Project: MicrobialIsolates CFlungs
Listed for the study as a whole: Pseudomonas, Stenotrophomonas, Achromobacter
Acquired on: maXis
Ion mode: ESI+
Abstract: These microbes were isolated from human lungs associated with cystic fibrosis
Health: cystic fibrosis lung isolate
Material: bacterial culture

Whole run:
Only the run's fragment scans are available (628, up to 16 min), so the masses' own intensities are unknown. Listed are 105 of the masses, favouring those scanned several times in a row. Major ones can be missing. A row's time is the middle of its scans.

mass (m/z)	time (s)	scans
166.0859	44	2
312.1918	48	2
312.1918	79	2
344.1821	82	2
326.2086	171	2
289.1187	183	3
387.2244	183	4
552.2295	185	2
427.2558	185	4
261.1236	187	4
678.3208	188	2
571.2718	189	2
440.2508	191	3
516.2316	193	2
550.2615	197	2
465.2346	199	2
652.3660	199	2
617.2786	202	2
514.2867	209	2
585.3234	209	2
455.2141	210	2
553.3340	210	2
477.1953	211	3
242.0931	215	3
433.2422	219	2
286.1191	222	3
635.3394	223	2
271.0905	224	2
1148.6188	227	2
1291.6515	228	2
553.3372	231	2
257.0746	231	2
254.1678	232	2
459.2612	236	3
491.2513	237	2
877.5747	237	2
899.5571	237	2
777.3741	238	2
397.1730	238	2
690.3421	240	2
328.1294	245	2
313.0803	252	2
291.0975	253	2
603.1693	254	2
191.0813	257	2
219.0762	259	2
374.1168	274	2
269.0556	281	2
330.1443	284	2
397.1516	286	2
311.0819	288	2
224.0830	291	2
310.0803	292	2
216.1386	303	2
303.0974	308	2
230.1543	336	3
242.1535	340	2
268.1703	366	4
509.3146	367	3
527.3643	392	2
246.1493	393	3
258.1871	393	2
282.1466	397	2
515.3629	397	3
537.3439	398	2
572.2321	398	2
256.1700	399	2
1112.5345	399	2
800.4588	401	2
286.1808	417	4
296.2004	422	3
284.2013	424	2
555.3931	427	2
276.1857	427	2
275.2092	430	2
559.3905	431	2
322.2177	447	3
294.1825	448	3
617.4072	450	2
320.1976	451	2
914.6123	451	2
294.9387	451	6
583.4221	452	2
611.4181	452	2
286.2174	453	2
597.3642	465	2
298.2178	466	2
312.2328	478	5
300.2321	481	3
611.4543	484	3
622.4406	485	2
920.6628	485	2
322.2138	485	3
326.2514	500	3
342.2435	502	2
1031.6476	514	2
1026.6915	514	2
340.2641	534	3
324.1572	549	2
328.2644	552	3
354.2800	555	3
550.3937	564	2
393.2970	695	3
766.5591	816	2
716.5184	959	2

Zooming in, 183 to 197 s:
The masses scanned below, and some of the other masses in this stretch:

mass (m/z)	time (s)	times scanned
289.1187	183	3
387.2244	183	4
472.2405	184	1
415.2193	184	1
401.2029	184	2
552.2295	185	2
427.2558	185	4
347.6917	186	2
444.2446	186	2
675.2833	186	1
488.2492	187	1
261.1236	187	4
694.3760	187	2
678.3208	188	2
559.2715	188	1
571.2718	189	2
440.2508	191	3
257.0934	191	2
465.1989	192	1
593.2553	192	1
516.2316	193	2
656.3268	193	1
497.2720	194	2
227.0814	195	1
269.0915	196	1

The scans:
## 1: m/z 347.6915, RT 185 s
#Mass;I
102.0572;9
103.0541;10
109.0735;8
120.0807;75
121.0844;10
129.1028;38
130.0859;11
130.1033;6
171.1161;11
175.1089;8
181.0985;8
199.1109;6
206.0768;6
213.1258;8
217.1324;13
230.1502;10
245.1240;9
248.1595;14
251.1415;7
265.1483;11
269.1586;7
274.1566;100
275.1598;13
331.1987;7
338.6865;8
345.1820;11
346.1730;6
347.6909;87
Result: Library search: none. Formula: undetermined. Low-mass fragments fit 129.1028 C6H13N2O+, 120.0807 C8H10N+, 103.0541 C8H7+. Often a marker: 120.0807 (phenylalanine immonium); isomers are possible.

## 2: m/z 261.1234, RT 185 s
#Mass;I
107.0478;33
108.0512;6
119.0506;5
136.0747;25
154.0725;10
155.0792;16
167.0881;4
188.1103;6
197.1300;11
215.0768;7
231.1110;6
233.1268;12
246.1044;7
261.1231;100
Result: Likely cyclo(tyrosyl-prolyl), O=C1NC(Cc2ccc(O)cc2)C(=O)N2CCCC12 or a close isomer (C14H16N2O3, [M+H]+). Confidence 0.83. Likely class: Carboxylic acids and derivatives. A better scan would help confirm this.
Fragment ions:
  107.0478 C7H7O+
  136.0747 C8H10NO+
  154.0725 C7H10N2O2+•
  231.1110 C13H15N2O2+ (loss of CH2O)
  233.1268 C13H17N2O2+ (loss of CO)
  261.1231 C14H17N2O3+ precursor

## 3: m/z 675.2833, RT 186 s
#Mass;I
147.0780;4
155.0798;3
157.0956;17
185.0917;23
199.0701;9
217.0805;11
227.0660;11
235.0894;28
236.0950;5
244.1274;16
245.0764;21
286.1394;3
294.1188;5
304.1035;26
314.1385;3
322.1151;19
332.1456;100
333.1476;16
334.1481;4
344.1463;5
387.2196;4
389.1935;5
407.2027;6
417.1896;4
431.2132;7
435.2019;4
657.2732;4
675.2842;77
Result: C27H43N6O14+; most likely C27H42N6O14 as [M+H]+. No structure assigned. Confidence 0.94. Likely class: Polypeptides.
Fragment ions:
  185.0917 C8H13N2O3+
  199.0701 C8H11N2O4+
  332.1456 C13H22N3O7+
  675.2842 C27H43N6O14+ precursor

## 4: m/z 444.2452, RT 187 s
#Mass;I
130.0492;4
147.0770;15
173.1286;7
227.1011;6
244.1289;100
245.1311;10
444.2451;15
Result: C19H34N5O7+; most likely C19H33N5O7 as [M+H]+. No structure assigned. Confidence 0.97.
Structure candidates for C19H33N5O7 [M+H]+, most likely first:
  CCC(C)C(NC(=O)C(N)CO)C(=O)N1CCCC1C(=O)NC(CCC(N)=O)C(=O)O (in silico) (13%)
  CC(C)CC(NC(=O)C(N)CO)C(=O)N1CCCC1C(=O)NC(CCC(N)=O)C(=O)O (in silico) (6%)
  something else (81%)
Fragment ions:
  147.0770 C5H11N2O3+
  173.1286 C8H17N2O2+
  244.1289 C10H18N3O4+

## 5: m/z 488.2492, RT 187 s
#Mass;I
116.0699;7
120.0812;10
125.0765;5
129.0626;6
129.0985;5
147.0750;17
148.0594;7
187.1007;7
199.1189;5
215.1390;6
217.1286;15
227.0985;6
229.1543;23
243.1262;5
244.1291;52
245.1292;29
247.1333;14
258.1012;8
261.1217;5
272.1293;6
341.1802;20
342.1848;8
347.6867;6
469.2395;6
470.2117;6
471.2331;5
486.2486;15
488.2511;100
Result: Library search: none. Formula: undetermined. Low-mass fragments fit 120.0812 C8H10N+, 116.0699 C5H10NO2+. Often a marker: 120.0812 (phenylalanine immonium); isomers are possible.

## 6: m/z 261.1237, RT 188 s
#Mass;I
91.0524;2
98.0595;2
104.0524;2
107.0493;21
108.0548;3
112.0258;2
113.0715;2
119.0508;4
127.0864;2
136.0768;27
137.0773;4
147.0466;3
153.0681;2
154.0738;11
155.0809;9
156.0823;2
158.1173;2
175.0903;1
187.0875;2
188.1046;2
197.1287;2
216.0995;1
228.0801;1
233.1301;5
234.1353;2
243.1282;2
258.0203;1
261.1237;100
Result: The ion is C14H17N2O3+. A better scan would help confirm this.

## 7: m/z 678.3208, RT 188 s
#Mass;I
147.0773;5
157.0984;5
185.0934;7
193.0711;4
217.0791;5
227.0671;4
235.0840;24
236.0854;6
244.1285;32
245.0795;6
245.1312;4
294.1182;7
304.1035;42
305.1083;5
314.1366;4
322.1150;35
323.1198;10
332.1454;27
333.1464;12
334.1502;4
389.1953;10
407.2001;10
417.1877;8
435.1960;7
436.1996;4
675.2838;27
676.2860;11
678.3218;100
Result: Ion formula probably C29H44N9O10+. A better scan would help confirm this. Confidence 0.83.
Fragment ions:
  147.0773 C5H11N2O3+
  185.0934 C11H11N3+•
  678.3218 C29H44N9O10+ precursor

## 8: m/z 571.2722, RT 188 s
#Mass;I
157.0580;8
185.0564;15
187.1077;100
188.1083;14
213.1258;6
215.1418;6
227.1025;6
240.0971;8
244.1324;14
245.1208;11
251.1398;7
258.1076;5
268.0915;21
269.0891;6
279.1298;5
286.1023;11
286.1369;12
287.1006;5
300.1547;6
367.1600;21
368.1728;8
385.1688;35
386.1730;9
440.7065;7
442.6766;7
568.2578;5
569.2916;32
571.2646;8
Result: C24H39N6O10+; most likely C24H38N6O10 as [M+H]+. No structure assigned. A better scan would help confirm this. Confidence 0.78.
Fragment ions:
  187.1077 C8H15N2O3+
  215.1418 C15H19O+
  240.0971 C10H14N3O4+
  244.1324 C15H18NO2+
  251.1398 C13H19N2O3+
  258.1076 C10H16N3O5+
  268.0915 C11H14N3O5+
  279.1298 C9H19N4O6+
  286.1023 C11H16N3O6+
  300.1547 C13H22N3O5+

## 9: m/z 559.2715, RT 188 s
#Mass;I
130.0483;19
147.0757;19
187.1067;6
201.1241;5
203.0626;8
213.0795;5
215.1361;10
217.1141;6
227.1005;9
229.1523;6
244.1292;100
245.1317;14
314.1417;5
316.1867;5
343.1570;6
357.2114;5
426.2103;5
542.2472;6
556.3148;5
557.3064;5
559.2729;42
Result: C23H39N6O10+; most likely C23H38N6O10 as [M+H]+. No structure assigned. Confidence 0.92. Likely class: Polypeptides.
Fragment ions:
  147.0757 C5H11N2O3+
  187.1067 C8H15N2O3+
  201.1241 C9H17N2O3+
  244.1292 C10H18N3O4+
  316.1867 C14H26N3O5+
  542.2472 C23H36N5O10+ (loss of NH3)
  559.2729 C23H39N6O10+ precursor

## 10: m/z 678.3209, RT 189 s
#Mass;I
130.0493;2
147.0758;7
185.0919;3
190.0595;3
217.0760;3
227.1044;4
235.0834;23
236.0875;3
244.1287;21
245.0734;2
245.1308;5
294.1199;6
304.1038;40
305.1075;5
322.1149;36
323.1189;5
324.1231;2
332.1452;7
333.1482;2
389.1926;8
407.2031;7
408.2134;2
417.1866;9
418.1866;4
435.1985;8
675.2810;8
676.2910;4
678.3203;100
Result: Ion formula probably C29H44N9O10+. Confidence 0.85.
Fragment ions:
  130.0493 C5H8NO3+
  147.0758 C5H11N2O3+
  185.0919 C8H13N2O3+
  227.1044 C11H11N6+
  235.0834 C10H11N4O3+
  678.3203 C29H44N9O10+ precursor

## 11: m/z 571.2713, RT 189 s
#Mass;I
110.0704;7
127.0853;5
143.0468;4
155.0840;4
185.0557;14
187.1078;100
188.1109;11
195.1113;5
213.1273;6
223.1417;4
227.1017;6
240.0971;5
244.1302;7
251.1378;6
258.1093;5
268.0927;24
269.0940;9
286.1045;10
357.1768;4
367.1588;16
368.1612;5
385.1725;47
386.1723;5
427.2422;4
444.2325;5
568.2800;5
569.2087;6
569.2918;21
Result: C24H39N6O10+; most likely C24H38N6O10 as [M+H]+. No structure assigned. Confidence 0.77.
Fragment ions:
  110.0704 C5H8N3+
  187.1078 C8H15N2O3+
  213.1273 C15H17O+
  227.1017 C10H15N2O4+
  240.0971 C10H14N3O4+
  251.1378 C13H19N2O3+
  268.0927 C11H14N3O5+

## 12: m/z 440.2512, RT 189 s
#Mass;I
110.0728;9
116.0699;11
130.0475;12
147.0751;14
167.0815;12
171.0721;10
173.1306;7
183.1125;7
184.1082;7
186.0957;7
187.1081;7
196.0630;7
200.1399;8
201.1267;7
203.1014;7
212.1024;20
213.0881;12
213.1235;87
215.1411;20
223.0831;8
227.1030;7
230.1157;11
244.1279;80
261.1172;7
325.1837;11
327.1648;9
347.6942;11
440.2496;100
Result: C20H34N5O6+; most likely C20H33N5O6 as [M+H]+. No structure assigned. A better scan would help confirm this. Confidence 0.93.
Structure candidates for C20H33N5O6 [M+H]+, most likely first:
  CCC(C)C(N)C(=O)N1CCCC1C(=O)NC(CC(N)=O)C(=O)N1CCCC1C(=O)O (in silico) (6%)
  CC(C)CC(N)C(=O)N1CCCC1C(=O)NC(CC(N)=O)C(=O)N1CCCC1C(=O)O (in silico) (5%)
  something else (89%)
Fragment ions:
  116.0699 C5H10NO2+
  167.0815 C8H11N2O2+
  183.1125 C9H15N2O2+
  184.1082 C8H14N3O2+
  187.1081 C8H15N2O3+
  200.1399 C9H18N3O2+
  201.1267 C14H17O+
  203.1014 C8H15N2O4+
  212.1024 C9H14N3O3+
  213.0881 C9H13N2O4+
  213.1235 C10H17N2O3+
  215.1411 C13H17N3+•
  223.0831 C9H11N4O3+
  227.1030 C10H15N2O4+
  244.1279 C10H18N3O4+
  261.1172 C9H17N4O5+
  327.1648 C14H23N4O5+
  440.2496 C20H34N5O6+ precursor

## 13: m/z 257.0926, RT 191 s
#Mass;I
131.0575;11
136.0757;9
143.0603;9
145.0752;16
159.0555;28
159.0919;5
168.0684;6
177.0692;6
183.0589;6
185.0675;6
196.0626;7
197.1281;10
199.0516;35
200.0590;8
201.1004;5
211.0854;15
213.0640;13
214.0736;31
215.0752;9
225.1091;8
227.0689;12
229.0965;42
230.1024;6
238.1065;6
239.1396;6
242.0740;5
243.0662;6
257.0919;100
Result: C14H13N2O3+; most likely C14H12N2O3 as [M+H]+. No structure assigned. Confidence 0.82.
Structure candidates for C14H12N2O3 [M+H]+, most likely first:
  9-methoxy-3,8-dimethylimidazo[5,1-a]isoquinoline-7,10-dione, COC1=C(C)C(=O)c2ccn3c(C)ncc3c2C1=O (24%)
  Cc1cc(=O)[nH]c2c1C(=O)C1=C(NC=CC1C)C2=O (4%)
  CN1C(=C2C(=O)CC(=O)C2=O)N(C)c2ccccc21 (4%)
  something else (68%)
Fragment ions:
  136.0757 C8H10NO+
  143.0603 C9H7N2+
  145.0752 C9H9N2+
  159.0555 C9H7N2O+ (loss of C5H6O2)
  159.0919 C10H11N2+ (loss of C4H2O3)
  168.0684 C11H8N2+•
  196.0626 C12H8N2O+•
  200.0590 C11H8N2O2+•
  211.0854 C13H11N2O+ (loss of CH2O2)
  213.0640 C12H9N2O2+ (loss of C2H4O)
  214.0736 C12H10N2O2+•
  229.0965 C13H13N2O2+ (loss of CO)
  257.0919 C14H13N2O3+ precursor

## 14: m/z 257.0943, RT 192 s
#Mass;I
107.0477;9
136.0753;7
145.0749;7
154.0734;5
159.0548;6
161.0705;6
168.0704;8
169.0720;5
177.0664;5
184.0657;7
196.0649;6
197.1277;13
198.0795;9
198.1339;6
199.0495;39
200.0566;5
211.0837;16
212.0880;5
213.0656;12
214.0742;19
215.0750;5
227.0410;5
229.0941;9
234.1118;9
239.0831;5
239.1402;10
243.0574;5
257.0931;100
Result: The ion is C14H13N2O3+. A better scan would help confirm this.

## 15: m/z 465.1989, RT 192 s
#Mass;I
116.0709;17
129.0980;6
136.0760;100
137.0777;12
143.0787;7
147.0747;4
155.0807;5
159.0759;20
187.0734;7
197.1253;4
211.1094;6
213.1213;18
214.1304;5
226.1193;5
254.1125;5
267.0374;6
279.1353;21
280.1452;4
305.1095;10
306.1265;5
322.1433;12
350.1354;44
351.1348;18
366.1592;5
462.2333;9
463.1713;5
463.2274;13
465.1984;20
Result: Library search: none. Formula: undetermined. Low-mass fragments fit 159.0759 C6H11N2O3+, 116.0709 C5H10NO2+.

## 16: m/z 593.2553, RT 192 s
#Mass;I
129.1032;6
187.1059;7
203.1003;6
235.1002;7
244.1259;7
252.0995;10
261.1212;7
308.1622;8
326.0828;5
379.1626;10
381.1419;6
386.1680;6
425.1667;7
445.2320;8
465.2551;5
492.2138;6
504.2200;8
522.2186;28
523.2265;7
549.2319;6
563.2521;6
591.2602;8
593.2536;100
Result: Elutes with scan 8, and together they fit one molecule, C24H38N6O10, as [M+H]+ there and [M+Na]+ here. That would make the ion C24H38N6NaO10+.
Fragment ions:
  129.1032 C6H13N2O+
  187.1059 C6H16N2NaO3+
  235.1002 C5H16N4NaO5+
  593.2536 C24H38N6NaO10+ precursor

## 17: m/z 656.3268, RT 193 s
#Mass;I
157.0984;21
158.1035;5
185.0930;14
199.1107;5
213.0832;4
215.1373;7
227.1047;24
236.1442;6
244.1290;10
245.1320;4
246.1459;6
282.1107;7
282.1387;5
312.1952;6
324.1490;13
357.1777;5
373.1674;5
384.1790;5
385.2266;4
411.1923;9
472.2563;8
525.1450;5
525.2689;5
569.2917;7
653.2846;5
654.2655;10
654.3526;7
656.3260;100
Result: C28H46N7O11+; most likely C28H45N7O11 as [M+H]+. No structure assigned. Confidence 0.74.
Structure candidates for C28H45N7O11 [M+H]+, most likely first:
  CCC(C)C(NC(=O)C(CCC(=O)O)NC(=O)C1CCCN1C(=O)C1CCCN1C(=O)C(N)CO)C(=O)NC(CC(N)=O)C(=O)O (39%)
  CC(C)CC(NC(=O)C(CO)NC(=O)C1CCCN1C(=O)C(N)CC(N)=O)C(=O)NC(CCC(=O)O)C(=O)N1CCCC1C(=O)O (5%)
  something else (56%)
Fragment ions:
  185.0930 C8H13N2O3+
  199.1107 C14H15O+
  213.0832 C4H13N4O6+
  236.1442 C17H18N+
  282.1387 C8H20N5O6+
  569.2917 C25H41N6O9+ (loss of C3H5NO2)
  656.3260 C28H46N7O11+ precursor

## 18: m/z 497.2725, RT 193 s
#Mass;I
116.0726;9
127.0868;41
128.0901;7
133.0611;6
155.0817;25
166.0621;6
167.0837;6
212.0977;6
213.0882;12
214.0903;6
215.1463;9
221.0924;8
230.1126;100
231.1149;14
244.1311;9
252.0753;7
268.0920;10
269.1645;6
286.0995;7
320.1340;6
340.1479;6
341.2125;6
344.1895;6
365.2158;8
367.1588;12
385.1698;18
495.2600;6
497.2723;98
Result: Ion formula probably C22H37N6O7+. Confidence 0.58.
Structure candidates for C22H36N6O7 [M+H]+, most likely first:
  CCC(C)C(NC(=O)C1CCCN1C(=O)CN)C(=O)N1CCCC1C(=O)NC(CC(N)=O)C(=O)O (32%)
  CCC(C)C(NC(=O)CNC(=O)C1CCCN1)C(=O)N1CCCC1C(=O)NC(CC(N)=O)C(=O)O (in silico) (3%)
  something else (65%)
Fragment ions:
  127.0868 C6H11N2O+
  133.0611 C4H9N2O3+
  155.0817 C7H11N2O2+
  221.0924 C11H13N2O3+
  230.1126 C9H16N3O4+
  268.0920 C11H14N3O5+
  269.1645 C17H21N2O+
  320.1340 C14H18N5O4+
  341.2125 C11H29N6O6+
  367.1588 C16H23N4O6+
  385.1698 C16H25N4O7+
  497.2723 C22H37N6O7+ precursor

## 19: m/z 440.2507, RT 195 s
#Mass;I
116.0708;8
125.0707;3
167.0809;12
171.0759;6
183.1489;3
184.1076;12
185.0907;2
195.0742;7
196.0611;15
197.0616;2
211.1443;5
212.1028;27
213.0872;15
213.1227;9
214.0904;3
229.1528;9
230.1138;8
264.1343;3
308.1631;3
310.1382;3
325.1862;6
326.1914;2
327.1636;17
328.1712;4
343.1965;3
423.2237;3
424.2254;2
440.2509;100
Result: C20H34N5O6+; most likely C20H33N5O6 as [M+H]+. No structure assigned. Confidence 0.97.
Structure candidates for C20H33N5O6 [M+H]+, most likely first:
  CCC(C)C(N)C(=O)N1CCCC1C(=O)NC(CC(N)=O)C(=O)N1CCCC1C(=O)O (in silico) (7%)
  CC(C)CC(N)C(=O)N1CCCC1C(=O)NC(CC(N)=O)C(=O)N1CCCC1C(=O)O (in silico) (5%)
  something else (88%)
Fragment ions:
  116.0708 C5H10NO2+
  125.0707 C6H9N2O+
  167.0809 C8H11N2O2+
  171.0759 C7H11N2O3+
  183.1489 C10H19N2O+
  184.1076 C8H14N3O2+
  211.1443 C11H19N2O2+
  212.1028 C9H14N3O3+
  213.0872 C9H13N2O4+
  213.1227 C10H17N2O3+
  230.1138 C9H16N3O4+
  264.1343 C13H18N3O3+
  310.1382 C14H20N3O5+
  325.1862 C15H25N4O4+
  327.1636 C14H23N4O5+
  328.1712 C14H24N4O5+•
  343.1965 C15H27N4O5+ (loss of C5H7NO)
  423.2237 C20H31N4O6+ (loss of NH3)
  440.2509 C20H34N5O6+ precursor

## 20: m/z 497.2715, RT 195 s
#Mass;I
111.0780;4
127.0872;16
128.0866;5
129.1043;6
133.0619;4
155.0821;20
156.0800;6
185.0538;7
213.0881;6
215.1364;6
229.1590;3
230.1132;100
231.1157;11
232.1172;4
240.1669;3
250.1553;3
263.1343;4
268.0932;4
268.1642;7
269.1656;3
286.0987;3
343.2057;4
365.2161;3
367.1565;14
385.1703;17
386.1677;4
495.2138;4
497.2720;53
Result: [M+H]+ of C22H36N6O7; a weak lead is CCC(C)C(NC(=O)C1CCCN1C(=O)CN)C(=O)N1CCCC1C(=O)NC(CC(N)=O)C(=O)O or something close to it. Confidence 0.52. Likely class: Polypeptides.
Fragment ions:
  127.0872 C6H11N2O+
  155.0821 C7H11N2O2+
  156.0800 C11H10N+
  230.1132 C9H16N3O4+
  263.1343 C9H19N4O5+
  268.1642 C13H22N3O3+
  385.1703 C16H25N4O7+
  497.2720 C22H37N6O7+ precursor

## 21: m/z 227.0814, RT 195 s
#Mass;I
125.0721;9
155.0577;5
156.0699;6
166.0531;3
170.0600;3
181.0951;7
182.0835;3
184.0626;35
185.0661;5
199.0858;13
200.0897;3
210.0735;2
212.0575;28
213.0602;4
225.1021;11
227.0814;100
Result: C13H11N2O2+; most likely C13H10N2O2 as [M+H]+. No structure assigned. Confidence 0.95. Likely class: Diazanaphthalenes.
Structure candidates for C13H10N2O2 [M+H]+, most likely first:
  6-Methoxyphenazin-1-ol, COc1cccc2nc3c(O)cccc3nc12 (38%)
  9-methoxyphenazin-1-ol, COc1cccc2nc3cccc(O)c3nc12 (5%)
  Cn1c2cccc(=O)c-2nc2cccc(O)c21 (in silico) (3%)
  something else (54%)
Fragment ions:
  170.0600 C11H8NO+ (loss of C2H3NO)
  184.0626 C11H8N2O+•
  199.0858 C12H11N2O+ (loss of CO)
  212.0575 C12H8N2O2+•
  227.0814 C13H11N2O2+ precursor

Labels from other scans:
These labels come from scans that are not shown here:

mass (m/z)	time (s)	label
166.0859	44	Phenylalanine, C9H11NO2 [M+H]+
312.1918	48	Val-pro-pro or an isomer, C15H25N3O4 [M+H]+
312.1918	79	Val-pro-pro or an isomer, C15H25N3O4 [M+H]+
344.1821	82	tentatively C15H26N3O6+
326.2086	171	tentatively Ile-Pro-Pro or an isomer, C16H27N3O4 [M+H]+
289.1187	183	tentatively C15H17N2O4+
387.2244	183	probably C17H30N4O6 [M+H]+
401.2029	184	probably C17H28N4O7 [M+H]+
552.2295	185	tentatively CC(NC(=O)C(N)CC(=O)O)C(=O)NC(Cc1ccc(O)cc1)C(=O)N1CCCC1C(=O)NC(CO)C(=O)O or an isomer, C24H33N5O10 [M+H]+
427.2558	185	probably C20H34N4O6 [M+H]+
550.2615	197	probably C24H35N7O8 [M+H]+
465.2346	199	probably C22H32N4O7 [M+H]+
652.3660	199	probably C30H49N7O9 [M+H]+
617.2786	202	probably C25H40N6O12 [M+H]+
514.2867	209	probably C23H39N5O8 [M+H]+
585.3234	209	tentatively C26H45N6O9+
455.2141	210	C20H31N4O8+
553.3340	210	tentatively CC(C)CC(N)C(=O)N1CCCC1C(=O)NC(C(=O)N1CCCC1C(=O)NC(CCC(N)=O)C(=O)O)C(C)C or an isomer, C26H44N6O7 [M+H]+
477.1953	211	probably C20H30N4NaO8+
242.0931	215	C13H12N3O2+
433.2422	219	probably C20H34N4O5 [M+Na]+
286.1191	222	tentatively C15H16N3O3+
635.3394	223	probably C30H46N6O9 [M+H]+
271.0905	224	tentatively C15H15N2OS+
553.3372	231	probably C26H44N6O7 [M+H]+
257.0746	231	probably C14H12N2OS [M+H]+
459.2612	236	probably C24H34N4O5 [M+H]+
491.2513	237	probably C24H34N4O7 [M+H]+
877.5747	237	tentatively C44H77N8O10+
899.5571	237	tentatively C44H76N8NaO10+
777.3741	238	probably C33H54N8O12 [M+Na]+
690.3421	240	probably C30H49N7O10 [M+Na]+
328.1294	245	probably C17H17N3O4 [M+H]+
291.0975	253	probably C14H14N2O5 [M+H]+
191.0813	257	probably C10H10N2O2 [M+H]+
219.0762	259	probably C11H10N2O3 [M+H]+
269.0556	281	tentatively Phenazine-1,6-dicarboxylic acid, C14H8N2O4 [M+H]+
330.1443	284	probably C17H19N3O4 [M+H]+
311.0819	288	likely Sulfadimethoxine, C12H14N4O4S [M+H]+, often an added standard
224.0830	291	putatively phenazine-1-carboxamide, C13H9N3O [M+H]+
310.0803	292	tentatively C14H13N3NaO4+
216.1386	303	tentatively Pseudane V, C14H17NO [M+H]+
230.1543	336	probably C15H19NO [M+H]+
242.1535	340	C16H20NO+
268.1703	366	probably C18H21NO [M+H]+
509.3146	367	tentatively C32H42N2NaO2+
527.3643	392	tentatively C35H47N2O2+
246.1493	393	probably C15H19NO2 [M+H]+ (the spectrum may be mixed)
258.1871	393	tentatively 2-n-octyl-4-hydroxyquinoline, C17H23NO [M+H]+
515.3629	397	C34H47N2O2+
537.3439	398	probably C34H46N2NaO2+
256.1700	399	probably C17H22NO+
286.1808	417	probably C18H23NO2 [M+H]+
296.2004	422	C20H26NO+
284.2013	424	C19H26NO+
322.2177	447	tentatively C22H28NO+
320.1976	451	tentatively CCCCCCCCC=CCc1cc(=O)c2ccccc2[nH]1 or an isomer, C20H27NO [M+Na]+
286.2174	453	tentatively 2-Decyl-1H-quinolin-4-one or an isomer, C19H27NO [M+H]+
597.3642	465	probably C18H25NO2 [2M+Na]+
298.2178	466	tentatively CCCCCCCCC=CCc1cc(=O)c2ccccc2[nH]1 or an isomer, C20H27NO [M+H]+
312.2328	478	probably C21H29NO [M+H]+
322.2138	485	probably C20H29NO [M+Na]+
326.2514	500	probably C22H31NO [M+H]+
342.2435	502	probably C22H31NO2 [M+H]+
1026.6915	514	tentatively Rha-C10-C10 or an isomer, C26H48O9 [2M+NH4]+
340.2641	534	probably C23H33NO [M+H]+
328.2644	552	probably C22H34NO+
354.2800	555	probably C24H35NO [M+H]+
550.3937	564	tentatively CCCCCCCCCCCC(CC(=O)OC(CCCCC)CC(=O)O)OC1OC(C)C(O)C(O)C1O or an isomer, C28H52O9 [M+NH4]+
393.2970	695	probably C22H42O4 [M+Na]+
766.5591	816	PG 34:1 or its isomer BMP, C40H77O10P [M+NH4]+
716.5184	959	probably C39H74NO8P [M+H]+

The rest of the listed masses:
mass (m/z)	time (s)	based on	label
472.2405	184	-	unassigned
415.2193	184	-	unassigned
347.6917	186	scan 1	unassigned
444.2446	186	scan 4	probably C19H33N5O7 [M+H]+
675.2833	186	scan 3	probably C27H42N6O14 [M+H]+
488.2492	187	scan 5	unassigned
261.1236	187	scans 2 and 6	likely cyclo(tyrosyl-prolyl) or an isomer, C14H16N2O3 [M+H]+
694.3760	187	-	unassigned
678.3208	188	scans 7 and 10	tentatively C29H44N9O10+
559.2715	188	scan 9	probably C23H38N6O10 [M+H]+
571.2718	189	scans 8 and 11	probably C24H38N6O10 [M+H]+
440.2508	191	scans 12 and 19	probably C20H33N5O6 [M+H]+
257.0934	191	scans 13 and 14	probably C14H12N2O3 [M+H]+
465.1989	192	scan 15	unassigned
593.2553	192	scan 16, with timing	probably [M+Na]+ of the molecule that gives 571.2718 (C24H38N6O10)
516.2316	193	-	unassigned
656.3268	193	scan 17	probably C28H45N7O11 [M+H]+
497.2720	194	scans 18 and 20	tentatively CCC(C)C(NC(=O)C1CCCN1C(=O)CN)C(=O)N1CCCC1C(=O)NC(CC(N)=O)C(=O)O or an isomer, C22H36N6O7 [M+H]+
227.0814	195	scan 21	probably C13H10N2O2 [M+H]+
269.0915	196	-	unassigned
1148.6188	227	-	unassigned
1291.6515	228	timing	probably [2M+Na]+ of the molecule that gives 635.3394 (C30H46N6O9)
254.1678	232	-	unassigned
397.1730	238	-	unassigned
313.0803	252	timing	probably [M+Na]+ of the molecule that gives 291.0975 (C14H14N2O5)
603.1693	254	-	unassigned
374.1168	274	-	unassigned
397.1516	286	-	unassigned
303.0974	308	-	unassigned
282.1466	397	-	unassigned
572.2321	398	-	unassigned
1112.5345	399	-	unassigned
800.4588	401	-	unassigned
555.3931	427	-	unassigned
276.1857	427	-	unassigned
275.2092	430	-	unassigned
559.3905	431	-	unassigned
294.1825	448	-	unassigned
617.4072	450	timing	probably [2M+Na]+ of the molecule that gives 320.1976 (tentatively CCCCCCCCC=CCc1cc(=O)c2ccccc2[nH]1 or an isomer)
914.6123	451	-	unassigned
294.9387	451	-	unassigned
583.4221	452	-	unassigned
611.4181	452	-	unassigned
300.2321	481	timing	probably [M+H]+ of the molecule that gives 322.2138 (C20H29NO)
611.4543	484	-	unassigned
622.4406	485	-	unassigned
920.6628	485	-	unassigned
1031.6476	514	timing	probably [2M+Na]+ of the molecule that gives 1026.6915 (tentatively Rha-C10-C10 or an isomer)
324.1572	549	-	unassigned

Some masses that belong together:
- At 189 s, 2 masses probably come from one molecule, C24H38N6O10: 571.2718 [M+H]+ and 593.2553 [M+Na]+.
- At 223 s, 2 masses probably come from one molecule, C30H46N6O9: 635.3394 [M+H]+ and 1291.6515 [2M+Na]+.
- At 253 s, 2 masses probably come from one molecule, C14H14N2O5: 291.0975 [M+H]+ and 313.0803 [M+Na]+.
- At 451 s, 2 masses probably come from one molecule, tentatively CCCCCCCCC=CCc1cc(=O)c2ccccc2[nH]1 or an isomer (C20H27NO): 320.1976 [M+Na]+ and 617.4072 [2M+Na]+.
- At 485 s, 2 masses probably come from one molecule, C20H29NO: 322.2138 [M+Na]+ and 300.2321 [M+H]+.
- At 514 s, 2 masses probably come from one molecule, tentatively Rha-C10-C10 or an isomer (C26H48O9): 1026.6915 [2M+NH4]+ and 1031.6476 [2M+Na]+.